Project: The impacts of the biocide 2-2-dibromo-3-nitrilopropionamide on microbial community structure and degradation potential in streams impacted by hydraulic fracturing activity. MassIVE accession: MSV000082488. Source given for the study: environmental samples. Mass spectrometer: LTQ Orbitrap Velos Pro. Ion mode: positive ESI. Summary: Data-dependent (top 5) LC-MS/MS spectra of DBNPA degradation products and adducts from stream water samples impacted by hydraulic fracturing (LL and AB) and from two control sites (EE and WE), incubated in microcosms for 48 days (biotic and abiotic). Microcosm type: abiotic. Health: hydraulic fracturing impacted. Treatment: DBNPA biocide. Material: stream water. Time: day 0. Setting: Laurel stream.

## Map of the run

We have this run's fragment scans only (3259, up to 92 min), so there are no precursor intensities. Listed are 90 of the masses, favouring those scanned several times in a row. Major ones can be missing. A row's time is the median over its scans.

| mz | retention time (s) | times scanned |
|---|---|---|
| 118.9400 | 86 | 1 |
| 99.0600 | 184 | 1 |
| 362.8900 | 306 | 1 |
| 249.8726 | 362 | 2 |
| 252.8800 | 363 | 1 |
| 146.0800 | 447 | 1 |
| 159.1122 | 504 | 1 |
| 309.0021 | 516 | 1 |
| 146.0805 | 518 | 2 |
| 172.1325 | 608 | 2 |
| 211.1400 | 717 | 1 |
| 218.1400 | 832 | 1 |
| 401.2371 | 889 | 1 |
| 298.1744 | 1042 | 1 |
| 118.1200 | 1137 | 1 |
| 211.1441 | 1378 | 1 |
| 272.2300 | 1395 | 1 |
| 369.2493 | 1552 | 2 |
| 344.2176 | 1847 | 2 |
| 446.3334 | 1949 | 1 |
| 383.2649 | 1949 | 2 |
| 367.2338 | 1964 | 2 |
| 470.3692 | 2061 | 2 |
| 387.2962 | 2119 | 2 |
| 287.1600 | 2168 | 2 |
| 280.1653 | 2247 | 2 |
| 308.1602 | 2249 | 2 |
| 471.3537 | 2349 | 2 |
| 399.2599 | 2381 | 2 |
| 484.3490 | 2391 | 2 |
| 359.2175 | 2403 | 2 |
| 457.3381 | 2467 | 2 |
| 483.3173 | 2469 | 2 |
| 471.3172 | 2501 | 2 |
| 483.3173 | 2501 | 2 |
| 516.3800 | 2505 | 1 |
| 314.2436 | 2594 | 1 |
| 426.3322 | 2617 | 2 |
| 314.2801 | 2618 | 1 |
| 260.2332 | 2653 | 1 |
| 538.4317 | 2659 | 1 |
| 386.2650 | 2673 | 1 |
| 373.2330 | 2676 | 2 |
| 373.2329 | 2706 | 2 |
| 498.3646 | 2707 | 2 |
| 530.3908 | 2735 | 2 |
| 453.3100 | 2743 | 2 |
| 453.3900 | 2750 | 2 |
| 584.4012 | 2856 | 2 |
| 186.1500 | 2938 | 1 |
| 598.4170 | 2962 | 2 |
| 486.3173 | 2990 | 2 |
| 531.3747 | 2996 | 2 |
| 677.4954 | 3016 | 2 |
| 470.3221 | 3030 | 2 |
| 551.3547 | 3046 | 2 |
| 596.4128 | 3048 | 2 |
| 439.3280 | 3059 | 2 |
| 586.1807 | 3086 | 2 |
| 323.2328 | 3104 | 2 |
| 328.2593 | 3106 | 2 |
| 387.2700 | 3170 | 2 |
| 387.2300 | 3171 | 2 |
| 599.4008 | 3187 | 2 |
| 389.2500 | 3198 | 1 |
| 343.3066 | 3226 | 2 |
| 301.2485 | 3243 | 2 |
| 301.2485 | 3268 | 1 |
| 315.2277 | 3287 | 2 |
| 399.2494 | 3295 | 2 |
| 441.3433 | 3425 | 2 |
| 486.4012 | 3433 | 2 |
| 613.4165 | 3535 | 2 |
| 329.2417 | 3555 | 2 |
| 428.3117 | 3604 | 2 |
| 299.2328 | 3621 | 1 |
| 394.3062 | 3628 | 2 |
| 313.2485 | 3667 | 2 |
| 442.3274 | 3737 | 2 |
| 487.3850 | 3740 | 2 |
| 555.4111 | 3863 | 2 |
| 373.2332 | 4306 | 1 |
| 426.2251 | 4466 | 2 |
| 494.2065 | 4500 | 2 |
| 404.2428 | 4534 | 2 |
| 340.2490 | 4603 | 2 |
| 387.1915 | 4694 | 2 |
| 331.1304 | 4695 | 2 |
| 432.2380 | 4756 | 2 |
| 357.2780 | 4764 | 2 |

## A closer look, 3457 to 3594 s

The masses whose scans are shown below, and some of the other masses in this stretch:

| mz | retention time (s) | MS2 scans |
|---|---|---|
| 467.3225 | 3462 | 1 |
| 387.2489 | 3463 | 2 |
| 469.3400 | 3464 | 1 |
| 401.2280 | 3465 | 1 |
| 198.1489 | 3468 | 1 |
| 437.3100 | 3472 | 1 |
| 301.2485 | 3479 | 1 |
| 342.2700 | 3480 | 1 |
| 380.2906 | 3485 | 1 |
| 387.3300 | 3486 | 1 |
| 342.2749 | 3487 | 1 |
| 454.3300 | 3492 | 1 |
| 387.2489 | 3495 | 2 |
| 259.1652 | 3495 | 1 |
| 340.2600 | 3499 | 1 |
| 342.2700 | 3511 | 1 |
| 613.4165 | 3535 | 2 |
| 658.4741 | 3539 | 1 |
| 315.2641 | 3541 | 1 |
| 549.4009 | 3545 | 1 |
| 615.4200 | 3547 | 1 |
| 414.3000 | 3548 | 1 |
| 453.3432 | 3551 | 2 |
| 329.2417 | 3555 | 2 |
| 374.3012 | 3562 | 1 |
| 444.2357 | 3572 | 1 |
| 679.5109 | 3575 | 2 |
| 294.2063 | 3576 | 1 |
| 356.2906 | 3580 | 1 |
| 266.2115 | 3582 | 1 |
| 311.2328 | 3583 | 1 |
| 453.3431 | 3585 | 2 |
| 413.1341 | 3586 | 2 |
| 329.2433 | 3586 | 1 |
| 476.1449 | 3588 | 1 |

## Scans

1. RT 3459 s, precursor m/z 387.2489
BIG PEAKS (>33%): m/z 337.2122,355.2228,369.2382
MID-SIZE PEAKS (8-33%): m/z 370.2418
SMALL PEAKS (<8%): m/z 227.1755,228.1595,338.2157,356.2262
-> C19H35N2O6+; most likely C19H34N2O6 as [M+H]+. No structure assigned. (p = 0.99).
Ranked candidates for C19H34N2O6 [M+H]+:
  COC(=O)CCCCC(=O)NCCCCCCNC(=O)CCCCC(=O)O (in silico): 14%
  not listed: 86%
Fragment ions:
  227.1755 C12H23N2O2+
  228.1595 C12H22NO3+
  337.2122 C18H29N2O4+
  355.2228 C18H31N2O5+ loss of CH4O
  369.2382 C19H33N2O5+ loss of H2O

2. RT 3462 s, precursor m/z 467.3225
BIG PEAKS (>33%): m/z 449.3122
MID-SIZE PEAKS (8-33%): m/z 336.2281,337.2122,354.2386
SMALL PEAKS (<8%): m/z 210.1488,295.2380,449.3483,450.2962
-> The ion is C24H43N4O5+. (p = 0.99).
Fragment ions:
  210.1488 C12H20NO2+
  295.2380 C17H31N2O2+
  336.2281 C18H30N3O3+
  337.2122 C18H29N2O4+
  354.2386 C18H32N3O4+
  449.3122 C24H41N4O4+ loss of H2O
  450.2962 C24H40N3O5+ loss of NH3

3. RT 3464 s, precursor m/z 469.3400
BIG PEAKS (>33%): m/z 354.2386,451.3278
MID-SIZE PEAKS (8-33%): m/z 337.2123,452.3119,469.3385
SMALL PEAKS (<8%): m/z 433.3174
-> C24H45N4O5+; most likely C24H44N4O5 as [M+H]+. No structure assigned. (p = 0.98).
Fragment ions:
  337.2123 C18H29N2O4+
  354.2386 C18H32N3O4+
  433.3174 C24H41N4O3+ loss of 2 H2O
  451.3278 C24H43N4O4+ loss of H2O
  452.3119 C24H42N3O5+ loss of NH3
  469.3385 C24H45N4O5+ precursor

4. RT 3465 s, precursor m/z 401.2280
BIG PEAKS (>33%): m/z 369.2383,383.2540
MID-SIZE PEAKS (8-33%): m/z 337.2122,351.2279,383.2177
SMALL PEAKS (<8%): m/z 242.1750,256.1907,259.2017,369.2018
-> Best ion formula, uncertain: C22H34NaO5+.

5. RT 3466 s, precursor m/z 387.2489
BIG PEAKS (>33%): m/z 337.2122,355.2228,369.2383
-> C19H35N2O6+; most likely C19H34N2O6 as [M+H]+. No structure assigned. (p = 0.99).
Ranked candidates for C19H34N2O6 [M+H]+:
  COC(=O)CCCCC(=O)NCCCCCCNC(=O)CCCCC(=O)O (in silico): 14%
  not listed: 86%
Fragment ions:
  337.2122 C18H29N2O4+
  355.2228 C18H31N2O5+ loss of CH4O
  369.2383 C19H33N2O5+ loss of H2O

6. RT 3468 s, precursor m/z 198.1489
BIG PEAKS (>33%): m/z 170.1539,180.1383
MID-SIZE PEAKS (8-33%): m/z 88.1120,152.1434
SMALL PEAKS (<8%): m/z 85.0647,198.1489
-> The ion is C11H20NO2+. (p = 0.99).
Fragment ions:
  85.0647 C5H9O+
  88.1120 C5H14N+
  152.1434 C10H18N+ loss of CH2O2
  170.1539 C10H20NO+ loss of CO
  180.1383 C11H18NO+ loss of H2O
  198.1489 C11H20NO2+ precursor

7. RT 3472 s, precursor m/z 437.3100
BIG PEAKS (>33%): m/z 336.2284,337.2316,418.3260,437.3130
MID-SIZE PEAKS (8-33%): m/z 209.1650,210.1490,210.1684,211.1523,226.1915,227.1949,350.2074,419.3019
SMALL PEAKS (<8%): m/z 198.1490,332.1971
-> Best ion formula, uncertain: C23H41N4O4+. Some main peaks are unassigned, so the spectrum may be mixed.

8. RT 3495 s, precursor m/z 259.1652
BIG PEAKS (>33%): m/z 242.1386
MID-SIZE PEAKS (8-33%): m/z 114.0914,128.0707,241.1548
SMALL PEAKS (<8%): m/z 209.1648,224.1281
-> C12H23N2O4+; most likely C12H22N2O4 as [M+H]+. No structure assigned. (p = 0.93).
Ranked candidates for C12H22N2O4 [M+H]+:
  NC(=O)CCCCC(=O)NCCCCCC(=O)O (in silico): 12%
  not listed: 88%
Fragment ions:
  114.0914 C6H12NO+
  128.0707 C6H10NO2+
  224.1281 C12H18NO3+ loss of H2O + NH3
  241.1548 C12H21N2O3+ loss of H2O
  242.1386 C12H20NO4+ loss of NH3

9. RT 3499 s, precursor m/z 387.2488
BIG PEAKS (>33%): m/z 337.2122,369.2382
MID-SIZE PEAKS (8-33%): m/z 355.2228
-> C19H35N2O6+; most likely C19H34N2O6 as [M+H]+. No structure assigned. (p = 0.99).
Ranked candidates for C19H34N2O6 [M+H]+:
  COC(=O)CCCCC(=O)NCCCCCCNC(=O)CCCCC(=O)O (in silico): 14%
  not listed: 86%
Fragment ions:
  337.2122 C18H29N2O4+
  355.2228 C18H31N2O5+ loss of CH4O
  369.2382 C19H33N2O5+ loss of H2O

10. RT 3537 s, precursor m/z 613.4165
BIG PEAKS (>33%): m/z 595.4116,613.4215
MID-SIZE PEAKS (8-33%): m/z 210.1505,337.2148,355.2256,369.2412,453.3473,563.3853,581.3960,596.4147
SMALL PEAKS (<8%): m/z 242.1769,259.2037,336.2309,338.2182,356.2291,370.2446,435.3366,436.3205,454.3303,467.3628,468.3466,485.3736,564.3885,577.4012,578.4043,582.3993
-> C31H57N4O8+; most likely C31H56N4O8 as [M+H]+. No structure assigned.

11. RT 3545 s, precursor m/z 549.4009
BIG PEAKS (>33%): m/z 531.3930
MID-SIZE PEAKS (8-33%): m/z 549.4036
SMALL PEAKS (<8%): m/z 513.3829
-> Losses from the precursor: H2O to 531.3930. Ranked ion formulas (unconfirmed): C33H54N2NaO3+ 0.18.

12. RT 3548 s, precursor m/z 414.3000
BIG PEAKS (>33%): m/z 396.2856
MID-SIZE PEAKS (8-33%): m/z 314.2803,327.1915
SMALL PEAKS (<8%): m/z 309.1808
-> Ranked ion formulas (unconfirmed): C19H45NO6P+ 0.39.

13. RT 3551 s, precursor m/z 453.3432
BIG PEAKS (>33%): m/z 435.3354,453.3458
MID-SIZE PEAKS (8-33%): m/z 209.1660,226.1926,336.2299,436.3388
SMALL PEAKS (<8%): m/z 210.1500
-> [M+H]+ of C24H44N4O4; best candidate, uncertain: O=C1CCCCC(=O)NCCCCCCNC(=O)CCCCC(=O)NCCCCCCN1. (p = 0.65).
Ranked candidates for C24H44N4O4 [M+H]+:
  O=C1CCCCC(=O)NCCCCCCNC(=O)CCCCC(=O)NCCCCCCN1: 65%
  O=C1CCCCCNC(=O)CCCCCNC(=O)CCCCCNC(=O)CCCCCN1: 8%
  not listed: 27%
Fragment ions:
  209.1660 C12H21N2O+
  210.1500 C12H20NO2+
  435.3354 C24H43N4O3+ loss of H2O
  453.3458 C24H45N4O4+ precursor

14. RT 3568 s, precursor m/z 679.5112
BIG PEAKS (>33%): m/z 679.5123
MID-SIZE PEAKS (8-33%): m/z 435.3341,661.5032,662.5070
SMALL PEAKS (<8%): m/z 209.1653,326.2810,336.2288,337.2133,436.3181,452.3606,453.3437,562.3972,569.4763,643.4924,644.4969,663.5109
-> C36H67N6O6+; most likely C36H66N6O6 as [M+H]+. No structure assigned. (p = 0.75).
Ranked candidates for C36H66N6O6 [M+H]+:
  O=C1CCCCC(=O)NCCCCCCNC(=O)CCCCC(=O)NCCCCCCNC(=O)CCCCC(=O)NCCCCCCN1: 17%
  not listed: 83%
Fragment ions:
  209.1653 C12H21N2O+
  326.2810 C18H36N3O2+
  336.2288 C18H30N3O3+
  435.3341 C24H43N4O3+
  436.3181 C24H42N3O4+
  452.3606 C24H46N5O3+
  453.3437 C24H45N4O4+
  562.3972 C30H52N5O5+
  643.4924 C36H63N6O4+ loss of 2 H2O
  661.5032 C36H65N6O5+ loss of H2O
  679.5123 C36H67N6O6+ precursor

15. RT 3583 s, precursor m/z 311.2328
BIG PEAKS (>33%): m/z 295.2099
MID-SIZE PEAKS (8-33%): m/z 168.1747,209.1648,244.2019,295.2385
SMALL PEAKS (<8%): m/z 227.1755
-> The ion is C17H31N2O3+. Another ion of the same compound would help confirm this. Some main peaks are unassigned, so the spectrum may be mixed.

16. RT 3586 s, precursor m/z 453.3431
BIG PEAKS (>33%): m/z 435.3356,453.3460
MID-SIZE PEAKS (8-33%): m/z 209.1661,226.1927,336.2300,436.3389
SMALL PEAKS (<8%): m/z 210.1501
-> [M+H]+ of C24H44N4O4; best candidate, uncertain: O=C1CCCCC(=O)NCCCCCCNC(=O)CCCCC(=O)NCCCCCCN1. (p = 0.65).
Ranked candidates for C24H44N4O4 [M+H]+:
  O=C1CCCCC(=O)NCCCCCCNC(=O)CCCCC(=O)NCCCCCCN1: 65%
  O=C1CCCCCNC(=O)CCCCCNC(=O)CCCCCNC(=O)CCCCCN1: 8%
  not listed: 27%
Fragment ions:
  209.1661 C12H21N2O+
  210.1501 C12H20NO2+
  435.3356 C24H43N4O3+ loss of H2O
  453.3460 C24H45N4O4+ precursor

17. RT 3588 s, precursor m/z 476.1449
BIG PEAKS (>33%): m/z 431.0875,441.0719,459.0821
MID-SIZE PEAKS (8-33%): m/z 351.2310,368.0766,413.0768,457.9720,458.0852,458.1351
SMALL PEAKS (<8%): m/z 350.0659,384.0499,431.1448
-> Losses from the precursor: H2O to 458.1351, C2H7N to 431.0875.

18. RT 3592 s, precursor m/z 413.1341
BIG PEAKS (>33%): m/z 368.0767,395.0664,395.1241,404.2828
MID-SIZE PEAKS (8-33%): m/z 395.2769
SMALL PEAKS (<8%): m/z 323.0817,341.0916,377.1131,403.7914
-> Losses from the precursor: H2O to 395.1241, C2H7N to 368.0767.

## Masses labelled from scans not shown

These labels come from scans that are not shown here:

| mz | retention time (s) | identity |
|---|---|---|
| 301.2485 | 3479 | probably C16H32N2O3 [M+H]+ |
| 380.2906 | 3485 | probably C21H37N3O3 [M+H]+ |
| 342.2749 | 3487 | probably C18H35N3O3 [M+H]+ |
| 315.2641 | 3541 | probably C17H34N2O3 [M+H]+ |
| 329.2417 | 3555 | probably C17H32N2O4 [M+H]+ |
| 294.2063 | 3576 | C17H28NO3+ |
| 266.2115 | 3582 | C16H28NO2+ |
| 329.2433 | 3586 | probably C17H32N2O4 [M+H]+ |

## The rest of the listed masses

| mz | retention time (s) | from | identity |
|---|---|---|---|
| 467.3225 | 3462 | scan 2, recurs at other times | C24H43N4O5+ (perhaps background, or a peak's tail) |
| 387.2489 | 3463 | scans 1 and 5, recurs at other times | probably C19H34N2O6 [M+H]+ (perhaps background, or a peak's tail) |
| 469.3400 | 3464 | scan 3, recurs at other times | probably C24H44N4O5 [M+H]+ (perhaps background, or a peak's tail) |
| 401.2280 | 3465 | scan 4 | tentatively C22H34NaO5+ |
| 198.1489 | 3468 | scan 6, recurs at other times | C11H20NO2+ (perhaps background, or a peak's tail) |
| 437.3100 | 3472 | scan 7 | tentatively C23H41N4O4+ (the spectrum may be mixed) |
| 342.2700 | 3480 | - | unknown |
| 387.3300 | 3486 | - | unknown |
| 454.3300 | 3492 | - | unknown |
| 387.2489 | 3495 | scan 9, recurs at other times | probably C19H34N2O6 [M+H]+ (perhaps background, or a peak's tail) |
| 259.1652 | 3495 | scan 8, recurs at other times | probably C12H22N2O4 [M+H]+ (perhaps background, or a peak's tail) |
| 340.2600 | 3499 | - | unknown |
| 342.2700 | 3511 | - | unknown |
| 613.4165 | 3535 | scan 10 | probably C31H56N4O8 [M+H]+ |
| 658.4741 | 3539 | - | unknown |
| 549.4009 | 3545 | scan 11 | unknown |
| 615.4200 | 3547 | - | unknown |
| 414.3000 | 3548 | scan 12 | unknown |
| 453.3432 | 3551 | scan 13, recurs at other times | tentatively O=C1CCCCC(=O)NCCCCCCNC(=O)CCCCC(=O)NCCCCCCN1, C24H44N4O4 [M+H]+, usually a lab contaminant (perhaps background, or a peak's tail) |
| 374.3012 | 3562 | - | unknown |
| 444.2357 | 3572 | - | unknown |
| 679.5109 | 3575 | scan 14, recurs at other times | probably C36H66N6O6 [M+H]+ (perhaps background, or a peak's tail) |
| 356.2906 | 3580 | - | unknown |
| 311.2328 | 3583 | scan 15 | probably C17H31N2O3+ (the spectrum may be mixed) |
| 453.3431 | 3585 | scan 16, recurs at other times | tentatively O=C1CCCCC(=O)NCCCCCCNC(=O)CCCCC(=O)NCCCCCCN1, C24H44N4O4 [M+H]+, usually a lab contaminant (perhaps background, or a peak's tail) |
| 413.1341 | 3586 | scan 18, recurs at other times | unknown (perhaps background, or a peak's tail) |
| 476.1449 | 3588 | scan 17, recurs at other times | unknown (perhaps background, or a peak's tail) |